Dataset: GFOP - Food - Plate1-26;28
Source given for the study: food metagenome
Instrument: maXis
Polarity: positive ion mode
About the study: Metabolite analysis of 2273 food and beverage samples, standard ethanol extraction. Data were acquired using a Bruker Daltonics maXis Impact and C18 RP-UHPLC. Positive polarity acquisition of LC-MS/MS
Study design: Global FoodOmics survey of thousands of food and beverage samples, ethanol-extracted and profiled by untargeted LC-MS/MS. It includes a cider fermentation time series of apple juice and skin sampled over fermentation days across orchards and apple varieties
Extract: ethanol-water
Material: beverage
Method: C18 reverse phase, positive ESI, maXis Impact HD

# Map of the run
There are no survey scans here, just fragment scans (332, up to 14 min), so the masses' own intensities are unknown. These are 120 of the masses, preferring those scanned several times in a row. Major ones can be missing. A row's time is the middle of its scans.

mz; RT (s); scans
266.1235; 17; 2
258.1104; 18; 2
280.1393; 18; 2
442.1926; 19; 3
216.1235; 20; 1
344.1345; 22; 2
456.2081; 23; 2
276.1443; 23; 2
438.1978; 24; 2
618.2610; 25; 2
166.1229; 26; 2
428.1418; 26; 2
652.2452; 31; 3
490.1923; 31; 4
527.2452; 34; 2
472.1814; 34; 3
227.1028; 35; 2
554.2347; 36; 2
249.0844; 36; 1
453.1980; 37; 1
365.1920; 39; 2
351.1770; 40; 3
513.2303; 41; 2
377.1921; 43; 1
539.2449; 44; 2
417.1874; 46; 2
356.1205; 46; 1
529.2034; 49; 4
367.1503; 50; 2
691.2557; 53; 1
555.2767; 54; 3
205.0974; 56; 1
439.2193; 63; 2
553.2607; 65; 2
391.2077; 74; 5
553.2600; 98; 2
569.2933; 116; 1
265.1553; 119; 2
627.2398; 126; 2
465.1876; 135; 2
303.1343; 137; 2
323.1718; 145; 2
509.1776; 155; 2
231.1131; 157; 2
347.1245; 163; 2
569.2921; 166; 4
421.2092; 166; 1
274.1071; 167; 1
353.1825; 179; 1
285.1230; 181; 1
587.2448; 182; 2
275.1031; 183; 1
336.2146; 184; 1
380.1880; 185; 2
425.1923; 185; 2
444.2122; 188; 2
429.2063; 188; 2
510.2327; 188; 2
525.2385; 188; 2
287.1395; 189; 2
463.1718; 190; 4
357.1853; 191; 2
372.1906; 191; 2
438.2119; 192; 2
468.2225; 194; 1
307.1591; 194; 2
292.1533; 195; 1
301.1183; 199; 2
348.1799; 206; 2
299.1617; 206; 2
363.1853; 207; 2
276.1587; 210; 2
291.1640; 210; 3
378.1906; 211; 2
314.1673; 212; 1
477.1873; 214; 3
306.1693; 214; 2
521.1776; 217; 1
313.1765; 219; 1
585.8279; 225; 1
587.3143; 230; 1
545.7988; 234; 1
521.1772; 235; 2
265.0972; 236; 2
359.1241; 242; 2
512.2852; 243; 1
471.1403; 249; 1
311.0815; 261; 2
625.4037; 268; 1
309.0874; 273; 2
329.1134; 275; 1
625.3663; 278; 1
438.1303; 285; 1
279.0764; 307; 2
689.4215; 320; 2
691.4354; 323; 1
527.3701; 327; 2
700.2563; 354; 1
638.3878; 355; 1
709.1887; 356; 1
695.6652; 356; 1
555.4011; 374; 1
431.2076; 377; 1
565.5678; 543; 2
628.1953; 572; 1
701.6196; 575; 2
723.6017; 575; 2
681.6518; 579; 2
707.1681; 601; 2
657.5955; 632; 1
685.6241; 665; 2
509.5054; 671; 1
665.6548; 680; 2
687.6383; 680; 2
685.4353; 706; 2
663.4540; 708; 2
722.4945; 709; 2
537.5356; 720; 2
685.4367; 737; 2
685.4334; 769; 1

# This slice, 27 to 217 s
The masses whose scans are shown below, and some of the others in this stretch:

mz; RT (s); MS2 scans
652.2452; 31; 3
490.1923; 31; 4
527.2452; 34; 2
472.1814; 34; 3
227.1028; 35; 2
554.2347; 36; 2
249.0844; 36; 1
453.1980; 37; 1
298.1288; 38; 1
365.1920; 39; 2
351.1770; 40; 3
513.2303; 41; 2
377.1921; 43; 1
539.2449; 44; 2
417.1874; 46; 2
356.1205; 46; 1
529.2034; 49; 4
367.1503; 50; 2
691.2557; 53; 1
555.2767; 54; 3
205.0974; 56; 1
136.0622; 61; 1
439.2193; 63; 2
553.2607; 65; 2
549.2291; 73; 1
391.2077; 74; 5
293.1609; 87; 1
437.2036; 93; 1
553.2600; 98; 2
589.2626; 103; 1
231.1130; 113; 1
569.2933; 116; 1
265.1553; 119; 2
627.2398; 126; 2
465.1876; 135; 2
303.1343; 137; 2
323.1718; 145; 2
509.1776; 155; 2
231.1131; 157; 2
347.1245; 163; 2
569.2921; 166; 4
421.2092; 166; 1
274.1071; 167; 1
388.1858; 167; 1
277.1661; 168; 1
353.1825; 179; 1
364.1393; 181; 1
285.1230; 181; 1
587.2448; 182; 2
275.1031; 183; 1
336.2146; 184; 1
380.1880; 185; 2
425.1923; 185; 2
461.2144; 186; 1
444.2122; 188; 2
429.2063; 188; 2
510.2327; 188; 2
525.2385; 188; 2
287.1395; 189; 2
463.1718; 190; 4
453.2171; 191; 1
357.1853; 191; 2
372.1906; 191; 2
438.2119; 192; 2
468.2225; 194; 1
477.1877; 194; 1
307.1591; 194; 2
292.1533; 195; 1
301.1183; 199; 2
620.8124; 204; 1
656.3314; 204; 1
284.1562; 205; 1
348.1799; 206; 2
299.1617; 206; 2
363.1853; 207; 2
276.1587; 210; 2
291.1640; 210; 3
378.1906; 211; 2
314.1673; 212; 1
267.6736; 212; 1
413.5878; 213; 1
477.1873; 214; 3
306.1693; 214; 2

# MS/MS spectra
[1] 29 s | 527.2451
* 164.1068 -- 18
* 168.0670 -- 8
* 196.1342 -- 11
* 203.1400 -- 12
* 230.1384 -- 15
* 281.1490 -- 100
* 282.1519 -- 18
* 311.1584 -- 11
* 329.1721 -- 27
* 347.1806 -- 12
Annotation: Tentative composition C21H39N2O13+. A better scan would help confirm this.

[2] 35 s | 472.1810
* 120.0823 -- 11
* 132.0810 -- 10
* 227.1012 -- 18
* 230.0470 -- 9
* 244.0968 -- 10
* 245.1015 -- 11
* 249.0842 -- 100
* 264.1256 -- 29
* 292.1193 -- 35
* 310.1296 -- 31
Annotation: Tentative composition C21H30NO11+. Estimated probability 0.81.
Assigned peaks:
- 132.0810 = C9H10N+
- 244.0968 = C14H14NO3+
- 292.1193 = C15H18NO5+
- 310.1296 = C15H20NO6+
Candidates, with the chance of each:
- O=C(O)C(Cc1ccccc1)NCC1(O)OCC(O)C(OC2OC(CO)C(O)C(O)C2O)C1O as [M+H-H2O]+ 0.26
- O=C(O)C(Cc1ccccc1)NCC12OCC3OC(CO)(OCC(O1)C(O)C2O)C(O)C3O as [M+H]+ (in silico) 0.04
- other 0.70

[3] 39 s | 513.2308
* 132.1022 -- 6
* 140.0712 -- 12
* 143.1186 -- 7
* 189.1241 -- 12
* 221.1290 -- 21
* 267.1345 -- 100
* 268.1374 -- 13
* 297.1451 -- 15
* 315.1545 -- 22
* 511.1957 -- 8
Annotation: C20H37N2O13+; most likely C20H36N2O13 as [M+H]+. No structure assigned. Estimated probability 0.75.
Assigned peaks:
- 132.1022 = C6H14NO2+
- 140.0712 = C7H10NO2+
- 143.1186 = C7H15N2O+
- 189.1241 = C8H17N2O3+
- 221.1290 = C12H17N2O2+
- 267.1345 = C13H19N2O4+

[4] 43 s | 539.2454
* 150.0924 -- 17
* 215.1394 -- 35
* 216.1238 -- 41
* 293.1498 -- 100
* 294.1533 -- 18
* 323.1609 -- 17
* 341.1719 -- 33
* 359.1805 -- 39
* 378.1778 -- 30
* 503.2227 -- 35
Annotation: C22H39N2O13+; most likely C22H38N2O13 as [M+H]+. No structure assigned. Estimated probability 0.89.
Assigned peaks:
- 150.0924 = C9H12NO+
- 215.1394 = C10H19N2O3+
- 216.1238 = C10H18NO4+
- 293.1498 = C15H21N2O4+
- 341.1719 = C16H25N2O6+
- 378.1778 = C16H28NO9+

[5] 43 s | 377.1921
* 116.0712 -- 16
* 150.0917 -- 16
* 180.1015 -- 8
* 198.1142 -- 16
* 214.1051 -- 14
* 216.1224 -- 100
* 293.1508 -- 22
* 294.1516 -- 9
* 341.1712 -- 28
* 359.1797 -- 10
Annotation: C16H29N2O8+; most likely C16H28N2O8 as [M+H]+. No structure assigned.

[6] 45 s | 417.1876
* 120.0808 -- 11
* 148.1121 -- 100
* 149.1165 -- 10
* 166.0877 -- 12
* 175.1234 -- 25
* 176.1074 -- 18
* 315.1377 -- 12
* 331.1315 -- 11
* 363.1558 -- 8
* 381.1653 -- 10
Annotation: Fragments with one fitting formula: 148.1121 C10H14N+, 120.0808 C8H10N+.

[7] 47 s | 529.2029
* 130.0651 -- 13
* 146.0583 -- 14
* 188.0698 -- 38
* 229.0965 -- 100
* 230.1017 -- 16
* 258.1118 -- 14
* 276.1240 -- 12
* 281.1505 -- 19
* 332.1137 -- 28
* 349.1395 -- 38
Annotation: C23H33N2O12+; most likely C23H32N2O12 as [M+H]+. No structure assigned.

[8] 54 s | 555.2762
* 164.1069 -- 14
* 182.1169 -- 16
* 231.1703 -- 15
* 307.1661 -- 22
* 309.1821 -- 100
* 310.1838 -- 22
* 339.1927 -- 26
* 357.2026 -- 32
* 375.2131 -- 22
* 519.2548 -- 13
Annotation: Mass differences fit 2 H2O to 519.2548, C6H12O6 to 375.2131, C12H20O10 to 231.1703. Fragments with one fitting formula: 164.1069 C10H14NO+.

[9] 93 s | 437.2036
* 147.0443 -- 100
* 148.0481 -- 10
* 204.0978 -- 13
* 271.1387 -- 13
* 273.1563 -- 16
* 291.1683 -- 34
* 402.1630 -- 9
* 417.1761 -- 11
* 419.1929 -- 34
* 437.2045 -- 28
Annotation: Tentative composition C20H29N4O7+. Estimated probability 0.69.
Assigned peaks:
- 147.0443 = C9H7O2+
- 204.0978 = C7H14N3O4+
- 273.1563 = C11H21N4O4+
- 419.1929 = C20H27N4O6+
- 437.2045 = C20H29N4O7+ precursor

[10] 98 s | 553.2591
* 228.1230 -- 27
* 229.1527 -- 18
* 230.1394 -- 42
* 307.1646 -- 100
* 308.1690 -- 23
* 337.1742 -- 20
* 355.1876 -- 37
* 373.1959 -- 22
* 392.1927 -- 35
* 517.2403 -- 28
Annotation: Tentative composition C23H41N2O13+. Estimated probability 0.52.
Assigned peaks:
- 228.1230 = C11H18NO4+
- 230.1394 = C11H20NO4+
- 355.1876 = C17H27N2O6+
- 392.1927 = C17H30NO9+
- 517.2403 = C23H37N2O11+

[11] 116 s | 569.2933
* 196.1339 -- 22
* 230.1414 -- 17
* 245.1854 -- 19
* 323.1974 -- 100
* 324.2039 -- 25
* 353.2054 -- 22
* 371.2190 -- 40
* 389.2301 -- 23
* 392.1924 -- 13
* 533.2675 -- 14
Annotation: Mass differences fit C6H12O6 to 389.2301.

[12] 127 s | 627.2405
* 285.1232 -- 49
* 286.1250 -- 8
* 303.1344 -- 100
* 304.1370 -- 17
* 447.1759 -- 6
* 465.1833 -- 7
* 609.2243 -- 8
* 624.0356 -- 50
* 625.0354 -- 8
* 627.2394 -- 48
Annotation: Tentative composition C28H39N2O14+. Estimated probability 0.80.
Assigned peaks:
- 285.1232 = C16H17N2O3+
- 303.1344 = C16H19N2O4+
- 447.1759 = C22H27N2O8+
- 627.2394 = C28H39N2O14+ precursor

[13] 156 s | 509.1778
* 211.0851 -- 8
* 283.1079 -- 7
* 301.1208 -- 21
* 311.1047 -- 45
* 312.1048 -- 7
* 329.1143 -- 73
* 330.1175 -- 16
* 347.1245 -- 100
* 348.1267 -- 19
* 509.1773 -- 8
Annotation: Mass differences fit C6H10O5 to 347.1245, C6H12O6 to 329.1143.

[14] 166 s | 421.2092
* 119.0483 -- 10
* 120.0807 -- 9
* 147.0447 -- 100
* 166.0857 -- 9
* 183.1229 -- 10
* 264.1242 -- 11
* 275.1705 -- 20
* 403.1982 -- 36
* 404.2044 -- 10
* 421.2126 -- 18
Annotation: C20H29N4O6+; most likely C20H28N4O6 as [M+H]+. No structure assigned. A better scan would help confirm this. Estimated probability 0.79.
Assigned peaks:
- 119.0483 = C6H5N3+•
- 120.0807 = C8H10N+
- 147.0447 = C9H7O2+
- 166.0857 = C9H12NO2+
- 264.1242 = C14H18NO4+
- 403.1982 = C20H27N4O5+
- 421.2126 = C20H29N4O6+ precursor
Candidates for C20H28N4O6 [M+H]+, with the chance of each:
- CC(O)C(NC(=O)C(Cc1ccccc1)NC(=O)C1CCCN1C(=O)CN)C(=O)O (in silico) 0.13
- other 0.87

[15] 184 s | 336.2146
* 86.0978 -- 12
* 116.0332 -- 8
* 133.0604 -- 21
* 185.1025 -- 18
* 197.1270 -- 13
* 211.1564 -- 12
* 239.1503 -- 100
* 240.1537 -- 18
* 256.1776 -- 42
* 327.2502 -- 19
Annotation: No confident match or formula.

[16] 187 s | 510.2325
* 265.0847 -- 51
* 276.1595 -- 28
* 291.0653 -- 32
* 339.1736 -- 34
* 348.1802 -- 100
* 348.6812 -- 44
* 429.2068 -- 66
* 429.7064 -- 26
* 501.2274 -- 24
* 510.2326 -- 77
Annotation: Mass differences fit C6H10O5 to 348.1802.

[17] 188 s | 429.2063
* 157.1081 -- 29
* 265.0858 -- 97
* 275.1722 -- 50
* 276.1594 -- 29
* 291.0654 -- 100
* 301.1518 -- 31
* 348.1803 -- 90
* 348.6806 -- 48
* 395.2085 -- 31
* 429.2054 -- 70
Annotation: Not annotated.

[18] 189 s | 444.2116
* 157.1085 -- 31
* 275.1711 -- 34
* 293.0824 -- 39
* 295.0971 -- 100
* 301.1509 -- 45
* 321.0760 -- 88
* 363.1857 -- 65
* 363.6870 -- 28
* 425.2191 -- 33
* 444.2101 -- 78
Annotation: Fragments with one fitting formula: 157.1085 C6H13N4O+.

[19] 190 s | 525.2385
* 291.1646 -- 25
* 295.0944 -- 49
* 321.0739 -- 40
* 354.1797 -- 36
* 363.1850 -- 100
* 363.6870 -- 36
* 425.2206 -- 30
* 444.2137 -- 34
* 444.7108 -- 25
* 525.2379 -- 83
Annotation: Mass differences fit C6H10O5 to 363.1850.

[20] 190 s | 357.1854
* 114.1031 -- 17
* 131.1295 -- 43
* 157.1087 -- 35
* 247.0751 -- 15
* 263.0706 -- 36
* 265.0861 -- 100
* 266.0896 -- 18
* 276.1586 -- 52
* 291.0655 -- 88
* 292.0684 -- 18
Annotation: Fragments with one fitting formula: 157.1087 C6H13N4O+, 131.1295 C5H15N4+, 114.1031 C5H12N3+.

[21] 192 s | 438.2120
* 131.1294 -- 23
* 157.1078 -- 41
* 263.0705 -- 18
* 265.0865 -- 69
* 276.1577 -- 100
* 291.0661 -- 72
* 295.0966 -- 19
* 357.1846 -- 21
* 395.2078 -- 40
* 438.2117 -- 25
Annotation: Fragments with one fitting formula: 131.1294 C5H15N4+.

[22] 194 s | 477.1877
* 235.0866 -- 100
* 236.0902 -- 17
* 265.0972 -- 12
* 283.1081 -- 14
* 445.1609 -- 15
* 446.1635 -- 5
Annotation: C23H29N2O9+; most likely C23H28N2O9 as [M+H]+. No structure assigned. Estimated probability 0.73.
Assigned peaks:
- 235.0866 = C15H11N2O+
- 265.0972 = C16H13N2O2+
- 283.1081 = C16H15N2O3+
- 445.1609 = C22H25N2O8+

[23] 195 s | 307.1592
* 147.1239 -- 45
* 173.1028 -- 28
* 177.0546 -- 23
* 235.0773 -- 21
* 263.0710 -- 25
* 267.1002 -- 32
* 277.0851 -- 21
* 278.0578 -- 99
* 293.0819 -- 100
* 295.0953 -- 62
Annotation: Likely metal adduct ion. Estimated probability 0.56.

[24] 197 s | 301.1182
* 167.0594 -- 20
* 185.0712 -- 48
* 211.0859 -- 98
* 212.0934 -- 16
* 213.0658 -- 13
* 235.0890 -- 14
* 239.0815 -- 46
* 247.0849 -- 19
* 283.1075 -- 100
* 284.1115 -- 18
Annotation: [M+H]+ of C16H16N2O4; best candidate, uncertain: 3,4,5-trihydroxy-1-(9H-pyrido[3,4-b]indol-1-yl)pentan-1-one, O=C(CC(O)C(O)CO)c1nccc2c1[nH]c1ccccc12. Estimated probability 0.53. Likely class: Harmala alkaloids.
Assigned peaks:
- 185.0712 = C11H9N2O+
- 213.0658 = C12H9N2O2+
- 239.0815 = C14H11N2O2+
- 247.0849 = C13H13NO4+•
- 283.1075 = C16H15N2O3+
Candidates for C16H16N2O4 [M+H]+, with the chance of each:
- 3,4,5-trihydroxy-1-(9H-pyrido[3,4-b]indol-1-yl)pentan-1-one, O=C(CC(O)C(O)CO)c1nccc2c1[nH]c1ccccc12 0.53
- other 0.47

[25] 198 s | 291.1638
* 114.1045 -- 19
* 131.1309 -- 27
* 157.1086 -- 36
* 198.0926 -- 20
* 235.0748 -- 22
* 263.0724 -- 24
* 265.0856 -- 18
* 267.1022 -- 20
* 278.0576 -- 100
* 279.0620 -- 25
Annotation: No annotation.

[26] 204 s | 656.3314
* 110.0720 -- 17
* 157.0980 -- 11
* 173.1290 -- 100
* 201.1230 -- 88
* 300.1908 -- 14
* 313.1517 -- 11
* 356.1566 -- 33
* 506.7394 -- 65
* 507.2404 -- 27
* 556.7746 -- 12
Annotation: Fragments with one fitting formula: 173.1290 C8H17N2O2+, 157.0980 C7H13N2O2+, 110.0720 C5H8N3+.

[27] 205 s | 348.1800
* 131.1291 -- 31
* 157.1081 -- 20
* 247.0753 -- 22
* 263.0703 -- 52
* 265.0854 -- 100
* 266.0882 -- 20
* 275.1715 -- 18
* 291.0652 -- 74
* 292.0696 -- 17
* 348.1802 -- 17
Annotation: Fragments with one fitting formula: 131.1291 C5H15N4+.

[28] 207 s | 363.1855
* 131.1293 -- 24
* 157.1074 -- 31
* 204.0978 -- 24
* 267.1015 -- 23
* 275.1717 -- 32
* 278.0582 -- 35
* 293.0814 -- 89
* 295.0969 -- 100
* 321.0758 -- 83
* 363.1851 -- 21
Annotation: Fragments with one fitting formula: 131.1293 C5H15N4+.

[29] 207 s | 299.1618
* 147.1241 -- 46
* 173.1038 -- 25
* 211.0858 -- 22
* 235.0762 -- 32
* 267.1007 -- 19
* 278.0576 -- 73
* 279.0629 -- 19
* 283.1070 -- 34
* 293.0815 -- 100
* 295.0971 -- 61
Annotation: Fragments with one fitting formula: 147.1241 C5H15N4O+.

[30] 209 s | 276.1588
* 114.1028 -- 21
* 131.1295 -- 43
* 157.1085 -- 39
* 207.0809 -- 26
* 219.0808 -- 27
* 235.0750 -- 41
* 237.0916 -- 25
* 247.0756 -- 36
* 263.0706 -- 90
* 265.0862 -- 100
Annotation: Fragments with one fitting formula: 157.1085 C6H13N4O+, 131.1295 C5H15N4+, 114.1028 C5H12N3+.

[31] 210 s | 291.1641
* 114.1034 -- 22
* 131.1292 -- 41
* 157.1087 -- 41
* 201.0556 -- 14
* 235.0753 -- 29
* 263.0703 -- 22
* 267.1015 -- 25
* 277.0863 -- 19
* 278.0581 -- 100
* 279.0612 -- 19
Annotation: Fragments with one fitting formula: 131.1292 C5H15N4+.

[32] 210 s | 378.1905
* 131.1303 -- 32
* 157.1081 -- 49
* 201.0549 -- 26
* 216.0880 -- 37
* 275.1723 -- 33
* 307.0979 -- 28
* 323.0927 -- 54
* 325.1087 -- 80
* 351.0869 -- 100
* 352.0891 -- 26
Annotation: Not annotated.

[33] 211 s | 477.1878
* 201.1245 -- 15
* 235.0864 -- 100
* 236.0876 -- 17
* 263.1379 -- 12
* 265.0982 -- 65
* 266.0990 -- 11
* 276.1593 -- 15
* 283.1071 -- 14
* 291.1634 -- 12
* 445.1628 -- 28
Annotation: Tentative composition C23H29N2O9+. Estimated probability 0.73.
Assigned peaks:
- 201.1245 = C9H17N2O3+
- 235.0864 = C15H11N2O+
- 265.0982 = C16H13N2O2+
- 276.1593 = C16H22NO3+
- 291.1634 = C20H21NO+•
- 445.1628 = C22H25N2O8+

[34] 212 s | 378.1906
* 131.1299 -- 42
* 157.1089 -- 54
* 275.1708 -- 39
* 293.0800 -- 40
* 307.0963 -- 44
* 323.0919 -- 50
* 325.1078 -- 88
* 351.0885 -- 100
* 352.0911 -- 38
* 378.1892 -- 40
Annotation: Fragments with one fitting formula: 157.1089 C6H13N4O+, 131.1299 C5H15N4+.

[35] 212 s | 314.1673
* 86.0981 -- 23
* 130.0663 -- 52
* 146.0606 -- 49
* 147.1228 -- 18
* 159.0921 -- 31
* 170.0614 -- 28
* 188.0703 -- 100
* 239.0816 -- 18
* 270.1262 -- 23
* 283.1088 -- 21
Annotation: Fragments with one fitting formula: 159.0921 C10H11N2+.

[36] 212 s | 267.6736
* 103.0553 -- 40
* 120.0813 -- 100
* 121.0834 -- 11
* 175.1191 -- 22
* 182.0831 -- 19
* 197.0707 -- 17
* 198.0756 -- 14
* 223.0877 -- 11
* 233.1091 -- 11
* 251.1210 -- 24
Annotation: Unknown.

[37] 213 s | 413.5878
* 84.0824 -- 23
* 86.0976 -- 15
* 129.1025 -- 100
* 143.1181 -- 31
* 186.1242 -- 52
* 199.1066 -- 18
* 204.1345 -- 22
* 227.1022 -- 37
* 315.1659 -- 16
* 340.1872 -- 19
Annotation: Fragments with one fitting formula: 143.1181 C7H15N2O+, 129.1025 C6H13N2O+.

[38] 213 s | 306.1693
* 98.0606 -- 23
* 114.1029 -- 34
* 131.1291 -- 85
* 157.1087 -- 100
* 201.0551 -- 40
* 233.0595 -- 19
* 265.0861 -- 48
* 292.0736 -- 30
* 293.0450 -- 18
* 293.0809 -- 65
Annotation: Fragments with one fitting formula: 157.1087 C6H13N4O+, 131.1291 C5H15N4+, 114.1029 C5H12N3+, 98.0606 C5H8NO+.

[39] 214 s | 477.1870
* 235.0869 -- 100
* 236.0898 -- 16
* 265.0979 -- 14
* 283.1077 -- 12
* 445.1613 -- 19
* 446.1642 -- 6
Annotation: C23H29N2O9+; most likely C23H28N2O9 as [M+H]+. No structure assigned. Estimated probability 0.73.
Assigned peaks:
- 235.0869 = C15H11N2O+
- 265.0979 = C16H13N2O2+
- 283.1077 = C16H15N2O3+
- 445.1613 = C22H25N2O8+

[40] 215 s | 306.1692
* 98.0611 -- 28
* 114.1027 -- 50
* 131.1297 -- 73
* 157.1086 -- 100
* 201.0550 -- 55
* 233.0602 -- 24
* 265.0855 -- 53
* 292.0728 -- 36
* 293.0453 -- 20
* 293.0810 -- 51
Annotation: Fragments with one fitting formula: 157.1086 C6H13N4O+, 131.1297 C5H15N4+, 114.1027 C5H12N3+.

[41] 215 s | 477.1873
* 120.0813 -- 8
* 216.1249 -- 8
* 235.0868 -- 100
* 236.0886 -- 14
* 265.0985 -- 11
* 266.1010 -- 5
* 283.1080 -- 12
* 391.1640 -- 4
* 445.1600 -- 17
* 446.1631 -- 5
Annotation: C23H29N2O9+; most likely C23H28N2O9 as [M+H]+. No structure assigned. Estimated probability 0.70.
Assigned peaks:
- 120.0813 = C8H10N+
- 235.0868 = C15H11N2O+
- 265.0985 = C16H13N2O2+
- 283.1080 = C16H15N2O3+
- 445.1600 = C22H25N2O8+

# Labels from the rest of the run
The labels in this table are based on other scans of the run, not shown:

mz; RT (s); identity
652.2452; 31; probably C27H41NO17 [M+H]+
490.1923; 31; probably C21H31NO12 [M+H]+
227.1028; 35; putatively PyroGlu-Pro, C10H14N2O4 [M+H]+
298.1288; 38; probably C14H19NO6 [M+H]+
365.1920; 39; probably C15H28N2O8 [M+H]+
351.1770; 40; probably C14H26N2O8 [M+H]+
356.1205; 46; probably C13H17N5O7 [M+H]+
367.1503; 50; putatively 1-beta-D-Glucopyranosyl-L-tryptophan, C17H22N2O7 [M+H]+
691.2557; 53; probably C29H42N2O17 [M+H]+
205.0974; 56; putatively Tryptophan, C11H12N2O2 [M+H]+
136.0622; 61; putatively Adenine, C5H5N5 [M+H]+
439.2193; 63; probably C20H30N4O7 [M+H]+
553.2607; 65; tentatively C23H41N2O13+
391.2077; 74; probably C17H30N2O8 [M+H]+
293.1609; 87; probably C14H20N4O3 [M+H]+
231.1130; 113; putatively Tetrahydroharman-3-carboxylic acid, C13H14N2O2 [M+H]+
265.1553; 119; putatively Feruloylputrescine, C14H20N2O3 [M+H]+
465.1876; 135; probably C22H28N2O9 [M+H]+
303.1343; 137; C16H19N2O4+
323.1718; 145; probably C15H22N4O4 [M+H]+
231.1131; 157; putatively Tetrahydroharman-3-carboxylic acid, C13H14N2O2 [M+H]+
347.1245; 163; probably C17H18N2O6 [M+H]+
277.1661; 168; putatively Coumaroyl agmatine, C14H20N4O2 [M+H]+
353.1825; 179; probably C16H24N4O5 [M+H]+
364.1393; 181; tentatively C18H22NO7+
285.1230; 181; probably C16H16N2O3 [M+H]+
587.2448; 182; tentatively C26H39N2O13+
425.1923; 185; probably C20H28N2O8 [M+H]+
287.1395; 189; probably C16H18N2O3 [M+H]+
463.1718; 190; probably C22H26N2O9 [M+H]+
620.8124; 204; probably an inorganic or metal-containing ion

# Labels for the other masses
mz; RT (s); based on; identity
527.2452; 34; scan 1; tentatively C21H39N2O13+
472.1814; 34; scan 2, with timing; probably [M+H-H2O]+ of the molecule that gives 490.1923 (C21H31NO12)
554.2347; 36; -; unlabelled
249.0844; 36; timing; probably [M+Na]+ of the molecule that gives 227.1028 (putatively PyroGlu-Pro)
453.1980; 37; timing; probably [2M+H]+ of the molecule that gives 227.1028 (putatively PyroGlu-Pro)
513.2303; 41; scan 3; probably C20H36N2O13 [M+H]+
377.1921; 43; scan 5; probably C16H28N2O8 [M+H]+
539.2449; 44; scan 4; probably C22H38N2O13 [M+H]+
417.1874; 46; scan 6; unlabelled
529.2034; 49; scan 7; probably C23H32N2O12 [M+H]+
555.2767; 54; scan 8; unlabelled
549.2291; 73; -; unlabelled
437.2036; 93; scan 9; tentatively C20H29N4O7+
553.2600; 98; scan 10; tentatively C23H41N2O13+
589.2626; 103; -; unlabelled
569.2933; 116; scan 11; unlabelled
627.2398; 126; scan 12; tentatively C28H39N2O14+
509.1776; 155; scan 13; unlabelled
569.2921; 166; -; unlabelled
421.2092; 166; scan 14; probably C20H28N4O6 [M+H]+
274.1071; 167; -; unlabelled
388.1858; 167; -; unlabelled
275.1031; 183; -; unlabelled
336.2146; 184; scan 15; unlabelled
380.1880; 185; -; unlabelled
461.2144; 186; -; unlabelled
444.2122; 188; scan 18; unlabelled
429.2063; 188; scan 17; unlabelled
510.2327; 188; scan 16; unlabelled
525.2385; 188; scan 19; unlabelled
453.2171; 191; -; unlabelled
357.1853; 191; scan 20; unlabelled
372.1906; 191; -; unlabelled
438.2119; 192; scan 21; unlabelled
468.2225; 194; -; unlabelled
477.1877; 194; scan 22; probably C23H28N2O9 [M+H]+
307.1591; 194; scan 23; probably a metal adduct ion
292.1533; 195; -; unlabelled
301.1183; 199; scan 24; tentatively 3,4,5-trihydroxy-1-(9H-pyrido[3,4-b]indol-1-yl)pentan-1-one, C16H16N2O4 [M+H]+
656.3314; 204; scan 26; unlabelled
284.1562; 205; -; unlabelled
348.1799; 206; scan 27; unlabelled
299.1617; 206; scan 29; unlabelled
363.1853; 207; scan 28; unlabelled
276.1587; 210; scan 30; unlabelled
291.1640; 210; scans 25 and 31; unlabelled
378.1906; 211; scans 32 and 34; unlabelled
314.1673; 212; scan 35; unlabelled
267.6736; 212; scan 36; unlabelled
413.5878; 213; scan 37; unlabelled
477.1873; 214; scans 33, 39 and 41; probably C23H28N2O9 [M+H]+
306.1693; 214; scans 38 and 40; unlabelled

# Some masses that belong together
- At 31 s, 2 masses probably come from one molecule, C21H31NO12: 490.1923 [M+H]+ and 472.1814 [M+H-H2O]+.
- At 35 s, 3 masses probably come from one molecule, putatively PyroGlu-Pro (C10H14N2O4): 227.1028 [M+H]+, 249.0844 [M+Na]+ and 453.1980 [2M+H]+.